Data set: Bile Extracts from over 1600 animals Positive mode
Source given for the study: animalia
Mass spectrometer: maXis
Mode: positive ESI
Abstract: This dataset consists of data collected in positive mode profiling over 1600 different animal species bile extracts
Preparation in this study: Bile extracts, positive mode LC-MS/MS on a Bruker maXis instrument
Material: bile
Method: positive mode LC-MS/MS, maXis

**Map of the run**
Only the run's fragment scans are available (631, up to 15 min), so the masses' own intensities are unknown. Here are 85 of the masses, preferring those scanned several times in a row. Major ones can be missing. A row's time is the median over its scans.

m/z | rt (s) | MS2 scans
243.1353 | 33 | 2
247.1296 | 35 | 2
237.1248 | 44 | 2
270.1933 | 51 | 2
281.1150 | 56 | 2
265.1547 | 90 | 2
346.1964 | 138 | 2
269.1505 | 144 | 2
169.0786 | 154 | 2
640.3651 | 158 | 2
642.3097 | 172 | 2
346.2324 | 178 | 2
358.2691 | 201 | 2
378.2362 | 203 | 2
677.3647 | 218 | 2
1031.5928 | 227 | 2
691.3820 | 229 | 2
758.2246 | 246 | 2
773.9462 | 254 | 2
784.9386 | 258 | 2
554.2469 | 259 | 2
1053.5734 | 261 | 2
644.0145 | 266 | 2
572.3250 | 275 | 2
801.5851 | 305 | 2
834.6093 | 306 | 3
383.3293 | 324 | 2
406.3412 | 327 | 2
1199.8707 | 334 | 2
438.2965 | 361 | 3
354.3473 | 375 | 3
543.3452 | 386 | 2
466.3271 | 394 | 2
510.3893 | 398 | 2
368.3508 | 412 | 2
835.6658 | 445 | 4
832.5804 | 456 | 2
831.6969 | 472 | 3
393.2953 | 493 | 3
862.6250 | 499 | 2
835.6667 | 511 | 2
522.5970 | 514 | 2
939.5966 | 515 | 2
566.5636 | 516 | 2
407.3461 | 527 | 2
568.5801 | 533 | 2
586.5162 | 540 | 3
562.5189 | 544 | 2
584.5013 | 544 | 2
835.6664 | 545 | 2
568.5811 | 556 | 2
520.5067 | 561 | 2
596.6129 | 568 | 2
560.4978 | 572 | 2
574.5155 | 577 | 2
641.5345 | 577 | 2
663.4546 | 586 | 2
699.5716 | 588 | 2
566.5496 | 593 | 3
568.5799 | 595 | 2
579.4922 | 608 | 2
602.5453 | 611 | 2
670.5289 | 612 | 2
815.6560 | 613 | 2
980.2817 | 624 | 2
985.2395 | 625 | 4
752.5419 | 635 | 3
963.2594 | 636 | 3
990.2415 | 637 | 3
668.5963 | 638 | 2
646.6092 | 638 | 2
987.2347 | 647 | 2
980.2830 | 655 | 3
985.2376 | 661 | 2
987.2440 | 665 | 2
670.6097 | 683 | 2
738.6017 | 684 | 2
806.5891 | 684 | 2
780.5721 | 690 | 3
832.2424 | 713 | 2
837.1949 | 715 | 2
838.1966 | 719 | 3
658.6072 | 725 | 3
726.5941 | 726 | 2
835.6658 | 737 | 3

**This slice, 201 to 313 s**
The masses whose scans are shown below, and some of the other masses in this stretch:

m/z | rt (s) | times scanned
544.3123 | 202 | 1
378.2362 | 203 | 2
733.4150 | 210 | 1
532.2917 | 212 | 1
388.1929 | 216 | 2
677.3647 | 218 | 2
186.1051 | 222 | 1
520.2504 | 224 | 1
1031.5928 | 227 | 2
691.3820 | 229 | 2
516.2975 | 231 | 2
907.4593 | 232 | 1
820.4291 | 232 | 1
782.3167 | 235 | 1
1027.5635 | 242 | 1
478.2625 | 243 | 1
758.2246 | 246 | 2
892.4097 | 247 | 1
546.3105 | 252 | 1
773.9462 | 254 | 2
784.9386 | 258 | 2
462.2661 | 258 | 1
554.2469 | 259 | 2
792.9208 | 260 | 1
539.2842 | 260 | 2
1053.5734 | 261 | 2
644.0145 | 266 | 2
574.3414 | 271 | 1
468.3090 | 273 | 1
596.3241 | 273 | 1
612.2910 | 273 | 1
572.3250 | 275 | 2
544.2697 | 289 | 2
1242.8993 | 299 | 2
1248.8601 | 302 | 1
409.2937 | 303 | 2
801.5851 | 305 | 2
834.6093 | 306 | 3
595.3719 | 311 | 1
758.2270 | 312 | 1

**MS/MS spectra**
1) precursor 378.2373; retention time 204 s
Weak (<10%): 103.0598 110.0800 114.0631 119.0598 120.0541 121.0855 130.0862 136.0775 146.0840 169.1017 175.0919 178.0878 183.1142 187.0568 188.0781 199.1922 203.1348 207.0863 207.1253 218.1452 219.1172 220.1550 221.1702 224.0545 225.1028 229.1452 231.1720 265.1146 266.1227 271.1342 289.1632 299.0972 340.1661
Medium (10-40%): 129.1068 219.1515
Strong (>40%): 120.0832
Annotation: Tentative composition C20H32N3O4+. Some main peaks are unassigned, so the spectrum may be mixed.

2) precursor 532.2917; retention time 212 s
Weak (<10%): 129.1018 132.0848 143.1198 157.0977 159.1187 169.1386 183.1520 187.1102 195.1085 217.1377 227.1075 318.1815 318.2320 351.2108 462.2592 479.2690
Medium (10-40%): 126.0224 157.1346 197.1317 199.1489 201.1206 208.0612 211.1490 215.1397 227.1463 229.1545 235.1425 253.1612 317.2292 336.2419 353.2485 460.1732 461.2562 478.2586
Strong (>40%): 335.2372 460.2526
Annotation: The ion is C26H46NO8S+. (p = 1.00). Likely class: Steroids and steroid derivatives.
Peak formulas, by exact mass:
- m/z 479.2690 C23H43O8S+ (loss of C3H3N)
- m/z 460.2526 C26H38NO4S+
- m/z 335.2372 C24H31O+
- m/z 227.1463 C13H23OS+
- m/z 227.1075 C15H15O2+
- m/z 211.1490 C16H19+
- m/z 208.0612 C10H10NO4+
- m/z 199.1489 C15H19+
- m/z 197.1317 C15H17+
- m/z 132.0848 C6H14NS+
- m/z 126.0224 C2H8NO3S+

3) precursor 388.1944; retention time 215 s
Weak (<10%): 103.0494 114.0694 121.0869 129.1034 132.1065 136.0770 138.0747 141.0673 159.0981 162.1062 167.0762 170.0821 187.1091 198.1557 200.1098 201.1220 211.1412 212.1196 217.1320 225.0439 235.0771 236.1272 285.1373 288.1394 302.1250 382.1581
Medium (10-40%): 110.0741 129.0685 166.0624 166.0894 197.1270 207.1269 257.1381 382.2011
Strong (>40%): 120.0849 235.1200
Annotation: Low-mass fragments fit 136.0770 C8H10NO+, 103.0494 C3H7N2O2+.

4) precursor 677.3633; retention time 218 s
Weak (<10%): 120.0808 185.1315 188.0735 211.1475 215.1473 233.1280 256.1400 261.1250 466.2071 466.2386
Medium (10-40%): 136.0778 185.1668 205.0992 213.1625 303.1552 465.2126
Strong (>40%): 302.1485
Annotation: Likely formula C36H48N6O7 ([M+H]+, ion C36H49N6O7+). (p = 0.93).
Ranked candidates for C36H48N6O7 [M+H]+:
- CCC(C)C(N)C(=O)NC(C(=O)NC(Cc1ccc(O)cc1)C(=O)N1CCCC1C(=O)NC(Cc1c[nH]c2ccccc12)C(=O)O)C(C)C, p=0.20
- CCC(C)C(NC(=O)C(N)C(C)C)C(=O)NC(Cc1ccc(O)cc1)C(=O)N1CCCC1C(=O)NC(Cc1c[nH]c2ccccc12)C(=O)O (in silico), p=0.13
- something else, p=0.67
Peak formulas, by exact mass:
- m/z 261.1250 C14H17N2O3+
- m/z 233.1280 C13H17N2O2+
- m/z 213.1625 C16H21+
- m/z 205.0992 C11H13N2O2+
- m/z 185.1668 C10H21N2O+
- m/z 185.1315 C14H17+
- m/z 120.0808 C8H10N+

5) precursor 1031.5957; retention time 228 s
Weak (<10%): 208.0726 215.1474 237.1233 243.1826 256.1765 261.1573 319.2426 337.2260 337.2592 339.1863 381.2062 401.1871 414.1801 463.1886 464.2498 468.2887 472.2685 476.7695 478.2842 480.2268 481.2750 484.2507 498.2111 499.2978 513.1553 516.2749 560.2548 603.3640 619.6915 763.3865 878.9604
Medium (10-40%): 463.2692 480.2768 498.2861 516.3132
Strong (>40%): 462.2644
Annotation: Tentative composition C52H91N2O14S2+. (p = 0.55).
Peak formulas, by exact mass:
- m/z 468.2887 C32H38NO2+
- m/z 237.1233 C12H17N2O3+

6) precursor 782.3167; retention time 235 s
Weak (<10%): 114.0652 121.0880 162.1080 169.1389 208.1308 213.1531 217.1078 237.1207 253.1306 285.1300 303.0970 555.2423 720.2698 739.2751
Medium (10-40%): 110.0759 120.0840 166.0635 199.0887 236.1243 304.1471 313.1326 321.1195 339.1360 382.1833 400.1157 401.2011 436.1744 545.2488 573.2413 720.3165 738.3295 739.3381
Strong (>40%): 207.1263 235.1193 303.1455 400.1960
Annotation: Losses from the precursor: CO2 to 738.3295. Low-mass fragments fit 114.0652 C4H8N3O+.

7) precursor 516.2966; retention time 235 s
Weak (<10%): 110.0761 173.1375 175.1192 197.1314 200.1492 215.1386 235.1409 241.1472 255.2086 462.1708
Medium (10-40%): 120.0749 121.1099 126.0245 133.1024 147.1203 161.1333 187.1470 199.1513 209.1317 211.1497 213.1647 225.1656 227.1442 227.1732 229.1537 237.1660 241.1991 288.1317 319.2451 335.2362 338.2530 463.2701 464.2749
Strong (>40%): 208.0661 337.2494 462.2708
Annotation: Formula C26H45NO7S, ion [M+H]+. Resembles Taurocholic acid (CC(CCC(O)=NCCS(=O)(=O)O)C1CCC2C3C(O)CC4CC(O)CCC4(C)C3CC(O)C12C) but not peak for peak; possibly an isomer. Could also be CC(CCC(=O)NCCS(=O)(=O)O)C1C(O)CC2C3C(O)CC4CC(O)CCC4(C)C3CCC21C. Belongs to Lipids and lipid-like molecules / Steroids and steroid derivatives.
Peak formulas, by exact mass:
- m/z 463.2701 C23H43O7S+ (loss of C3H3N)
- m/z 462.2708 C26H40NO4S+ (loss of 3 H2O)
- m/z 241.1991 C15H29S+
- m/z 227.1442 C16H19O+
- m/z 213.1647 C16H21+
- m/z 211.1497 C16H19+
- m/z 209.1317 C16H17+
- m/z 208.0661 C7H14NO4S+
- m/z 199.1513 C12H23S+
- m/z 197.1314 C15H17+
- m/z 173.1375 C10H21S+
- m/z 161.1333 C12H17+
- m/z 147.1203 C8H19S+
- m/z 133.1024 C10H13+

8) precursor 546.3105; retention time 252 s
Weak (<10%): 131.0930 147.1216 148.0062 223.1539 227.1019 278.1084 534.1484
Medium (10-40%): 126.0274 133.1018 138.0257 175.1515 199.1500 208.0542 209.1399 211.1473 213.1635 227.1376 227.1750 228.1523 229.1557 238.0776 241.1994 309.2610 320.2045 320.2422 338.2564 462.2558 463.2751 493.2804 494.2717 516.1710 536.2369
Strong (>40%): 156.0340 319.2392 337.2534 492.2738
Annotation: Likely formula C27H47NO8S ([M+H]+, ion C27H48NO8S+). (p = 0.92). Likely class: Steroids and steroid derivatives.
Ranked candidates for C27H47NO8S [M+H]+:
- CC(CCC(=O)NC(CO)CS(=O)(=O)O)C1CCC2C3C(O)CC4CC(O)CCC4(C)C3CC(O)C12C, p=0.45
- CC(CCC(=O)NCC(O)CS(=O)(=O)O)C1CCC2C3C(O)CC4CC(O)CCC4(C)C3CC(O)C12C (in silico), p=0.06
- something else, p=0.49
Peak formulas, by exact mass:
- m/z 493.2804 C24H45O8S+ (loss of C3H3N)
- m/z 463.2751 C23H43O7S+ (loss of C4H5NO)
- m/z 462.2558 C22H40NO7S+ (loss of C5H8O)
- m/z 337.2534 C24H33O+
- m/z 320.2045 C19H30NOS+
- m/z 309.2610 C20H37S+
- m/z 278.1084 C11H20NO5S+
- m/z 241.1994 C15H29S+
- m/z 213.1635 C16H21+
- m/z 211.1473 C16H19+
- m/z 209.1399 C9H21O5+
- m/z 199.1500 C15H19+
- m/z 175.1515 C10H23S+
- m/z 156.0340 C3H10NO4S+
- m/z 148.0062 C4H6NO3S+
- m/z 147.1216 C8H19S+
- m/z 133.1018 C10H13+

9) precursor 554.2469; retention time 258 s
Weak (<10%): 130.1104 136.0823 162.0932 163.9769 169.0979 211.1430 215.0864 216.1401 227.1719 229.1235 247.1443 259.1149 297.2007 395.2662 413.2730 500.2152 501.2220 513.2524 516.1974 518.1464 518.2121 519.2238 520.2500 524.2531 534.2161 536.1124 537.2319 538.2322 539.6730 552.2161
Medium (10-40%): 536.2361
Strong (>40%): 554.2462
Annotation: Losses from the precursor: H2O to 536.2361, 3 H2O to 500.2152.

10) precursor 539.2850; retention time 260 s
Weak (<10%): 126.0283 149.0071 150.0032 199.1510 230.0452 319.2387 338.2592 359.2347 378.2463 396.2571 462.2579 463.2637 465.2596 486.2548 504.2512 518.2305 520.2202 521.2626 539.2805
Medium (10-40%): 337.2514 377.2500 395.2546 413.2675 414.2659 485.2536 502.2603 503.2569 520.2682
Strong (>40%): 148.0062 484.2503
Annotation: Tentatively Taurocholic acid, CC(CCC(=O)NCCS(=O)(=O)O)C1CCC2C3C(O)CC4CC(O)CCC4(C)C3CC(O)C12C or a related isomer (C26H45NO7S, [M+Na]+). What was isolated is the M+1 isotope of that ion. (p = 0.69)

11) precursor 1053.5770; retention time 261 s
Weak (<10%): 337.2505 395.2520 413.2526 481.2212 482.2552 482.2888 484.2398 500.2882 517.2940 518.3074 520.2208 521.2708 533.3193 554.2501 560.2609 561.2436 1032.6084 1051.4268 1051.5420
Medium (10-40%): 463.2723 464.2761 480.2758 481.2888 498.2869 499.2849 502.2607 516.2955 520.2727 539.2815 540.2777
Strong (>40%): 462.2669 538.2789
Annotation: The ion is C52H90N2NaO14S2+. (p = 1.00) Likely class: Steroids and steroid derivatives.

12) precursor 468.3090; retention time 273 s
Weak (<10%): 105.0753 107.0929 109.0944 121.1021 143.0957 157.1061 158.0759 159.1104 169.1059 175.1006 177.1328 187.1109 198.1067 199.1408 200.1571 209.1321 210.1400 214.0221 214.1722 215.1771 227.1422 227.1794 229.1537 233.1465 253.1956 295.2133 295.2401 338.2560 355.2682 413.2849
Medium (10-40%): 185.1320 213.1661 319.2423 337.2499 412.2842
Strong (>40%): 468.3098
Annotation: Low-mass fragments fit 121.1021 C9H13+.

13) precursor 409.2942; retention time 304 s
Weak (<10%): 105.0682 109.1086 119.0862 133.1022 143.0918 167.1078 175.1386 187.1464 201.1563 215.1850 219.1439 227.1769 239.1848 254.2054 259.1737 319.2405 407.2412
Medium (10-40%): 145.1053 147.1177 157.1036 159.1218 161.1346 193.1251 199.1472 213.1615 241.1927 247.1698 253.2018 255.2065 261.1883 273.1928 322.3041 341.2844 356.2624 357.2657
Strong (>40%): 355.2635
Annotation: Tentatively cholic acid, CC(CCC(=O)O)C1CCC2C3C(O)CC4CC(O)CCC4(C)C3CC(O)C12C or a related isomer (C24H40O5, [M+H]+).

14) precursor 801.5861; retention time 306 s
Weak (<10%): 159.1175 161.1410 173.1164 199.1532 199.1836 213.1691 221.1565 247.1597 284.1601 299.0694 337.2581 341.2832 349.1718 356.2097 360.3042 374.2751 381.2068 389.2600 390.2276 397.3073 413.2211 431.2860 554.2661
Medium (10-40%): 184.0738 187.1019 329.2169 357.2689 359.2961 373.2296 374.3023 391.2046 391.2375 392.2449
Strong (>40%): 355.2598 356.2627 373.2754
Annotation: Low-mass fragments fit 161.1410 C6H17N4O+, 159.1175 C12H15+.

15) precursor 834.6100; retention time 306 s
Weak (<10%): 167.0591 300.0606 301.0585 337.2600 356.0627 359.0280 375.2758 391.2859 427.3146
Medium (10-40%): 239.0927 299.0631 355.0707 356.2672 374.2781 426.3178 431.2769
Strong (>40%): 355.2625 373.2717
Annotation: Elutes with scan 13, and the two masses fit one molecule, C24H40O5, as [M+H]+ there and [2M+NH4]+ here. So this ion is probably C48H84NO10+.
Peak formulas, by exact mass:
- m/z 426.3178 C31H40N+
- m/z 391.2859 C24H39O4+
- m/z 373.2717 C24H37O3+
- m/z 355.2625 C24H35O2+
- m/z 239.0927 C12H15O5+

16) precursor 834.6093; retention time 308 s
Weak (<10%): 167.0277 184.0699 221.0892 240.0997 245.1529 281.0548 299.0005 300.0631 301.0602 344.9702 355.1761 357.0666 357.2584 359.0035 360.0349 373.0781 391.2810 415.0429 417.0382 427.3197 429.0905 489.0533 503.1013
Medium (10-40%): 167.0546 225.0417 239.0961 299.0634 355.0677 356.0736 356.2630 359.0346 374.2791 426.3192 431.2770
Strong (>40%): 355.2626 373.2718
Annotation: Comes out with scan 13, and together they fit one molecule, C24H40O5, as [M+H]+ there and [2M+NH4]+ here. The ion is then C48H84NO10+.
Peak formulas, by exact mass:
- m/z 373.2718 C24H37O3+
- m/z 357.2584 C27H33+
- m/z 355.2626 C24H35O2+
- m/z 355.1761 C18H27O7+
- m/z 355.0677 C15H15O10+
- m/z 245.1529 C16H21O2+
- m/z 167.0546 C5H11O6+

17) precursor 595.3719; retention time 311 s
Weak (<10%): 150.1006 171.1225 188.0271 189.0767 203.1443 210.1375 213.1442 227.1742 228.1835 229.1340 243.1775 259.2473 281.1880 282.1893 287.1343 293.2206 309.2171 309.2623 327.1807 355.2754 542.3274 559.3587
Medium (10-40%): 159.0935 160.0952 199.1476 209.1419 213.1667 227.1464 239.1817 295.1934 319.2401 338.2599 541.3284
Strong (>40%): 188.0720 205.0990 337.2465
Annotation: [M+H]+ of C35H50N2O6; best candidate, uncertain: Trp-CA, CC(CCC(=O)NC(Cc1c[nH]c2ccccc12)C(=O)O)C1CCC2C3C(O)CC4CC(O)CCC4(C)C3CC(O)C12C. (p = 0.55). Likely class: Steroids and steroid derivatives.
Ranked candidates for C35H50N2O6 [M+H]+:
- Trp-CA, CC(CCC(=O)NC(Cc1c[nH]c2ccccc12)C(=O)O)C1CCC2C3C(O)CC4CC(O)CCC4(C)C3CC(O)C12C, p=0.55
- CC(CCC(=O)n1cc(CC(N)C(=O)O)c2ccccc21)C1CCC2C3C(O)CC4CC(O)CCC4(C)C3CC(O)C12C, p=0.03
- something else, p=0.42
Peak formulas, by exact mass:
- m/z 559.3587 C35H47N2O4+ (loss of 2 H2O)
- m/z 542.3274 C35H44NO4+ (loss of 2 H2O + NH3)
- m/z 541.3284 C31H45N2O6+ (loss of C4H6)
- m/z 355.2754 C23H35N2O+
- m/z 327.1807 C17H27O6+
- m/z 309.2171 C17H29N2O3+
- m/z 282.1893 C12H28NO6+
- m/z 281.1880 C15H25N2O3+
- m/z 239.1817 C18H23+
- m/z 229.1340 C14H17N2O+
- m/z 227.1742 C12H23N2O2+
- m/z 205.0990 C11H13N2O2+
- m/z 203.1443 C14H19O+
- m/z 199.1476 C15H19+
- m/z 188.0720 C11H10NO2+

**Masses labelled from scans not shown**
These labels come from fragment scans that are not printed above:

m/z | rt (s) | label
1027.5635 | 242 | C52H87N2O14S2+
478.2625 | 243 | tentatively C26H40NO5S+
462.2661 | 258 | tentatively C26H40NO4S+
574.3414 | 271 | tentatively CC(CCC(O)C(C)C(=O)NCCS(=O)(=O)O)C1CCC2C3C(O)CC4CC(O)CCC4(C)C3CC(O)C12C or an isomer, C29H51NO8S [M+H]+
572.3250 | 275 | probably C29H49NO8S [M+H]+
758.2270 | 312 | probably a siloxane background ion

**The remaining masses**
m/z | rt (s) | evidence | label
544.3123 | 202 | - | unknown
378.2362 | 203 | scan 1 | tentatively C20H32N3O4+ (the spectrum may be mixed)
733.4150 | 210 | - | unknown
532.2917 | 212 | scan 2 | C26H46NO8S+
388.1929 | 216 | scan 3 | unknown
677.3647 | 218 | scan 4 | probably C36H48N6O7 [M+H]+
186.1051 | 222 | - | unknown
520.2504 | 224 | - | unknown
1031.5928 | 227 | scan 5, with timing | probably [2M+H]+ of the molecule that gives 516.2975 (tentatively Taurocholic acid or an isomer)
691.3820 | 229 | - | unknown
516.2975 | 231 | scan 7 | tentatively Taurocholic acid or an isomer, C26H45NO7S [M+H]+
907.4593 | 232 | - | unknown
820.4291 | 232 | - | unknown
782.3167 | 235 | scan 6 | unknown
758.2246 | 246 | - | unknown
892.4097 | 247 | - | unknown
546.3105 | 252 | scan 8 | probably C27H47NO8S [M+H]+
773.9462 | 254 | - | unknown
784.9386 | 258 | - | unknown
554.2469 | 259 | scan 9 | unknown
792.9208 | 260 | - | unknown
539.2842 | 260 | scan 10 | perhaps an isotope peak of C26H45NNaO7S+
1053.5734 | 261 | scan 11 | C52H90N2NaO14S2+
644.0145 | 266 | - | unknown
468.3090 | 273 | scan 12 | unknown
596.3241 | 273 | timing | probably [M+Na]+ of the molecule that gives 574.3414 (C29H51NO8S)
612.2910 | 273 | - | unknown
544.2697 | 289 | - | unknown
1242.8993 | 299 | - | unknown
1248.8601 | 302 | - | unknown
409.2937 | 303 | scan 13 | tentatively cholic acid or an isomer, C24H40O5 [M+H]+
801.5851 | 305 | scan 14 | unknown
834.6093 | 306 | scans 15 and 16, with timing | probably [2M+NH4]+ of the molecule that gives 409.2937 (tentatively cholic acid or an isomer)
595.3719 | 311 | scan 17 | tentatively Trp-CA, C35H50N2O6 [M+H]+

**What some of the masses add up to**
- At 231 s, 2 masses probably come from one molecule, tentatively Taurocholic acid or an isomer (C26H45NO7S): 516.2975 [M+H]+ and 1031.5928 [2M+H]+.
- At 271 s, 2 masses probably come from one molecule, tentatively CC(CCC(O)C(C)C(=O)NCCS(=O)(=O)O)C1CCC2C3C(O)CC4CC(O)CCC4(C)C3CC(O)C12C or an isomer (C29H51NO8S): 574.3414 [M+H]+ and 596.3241 [M+Na]+.
- At 303 s, 2 masses probably come from one molecule, tentatively cholic acid or an isomer (C24H40O5): 409.2937 [M+H]+ and 834.6093 [2M+NH4]+.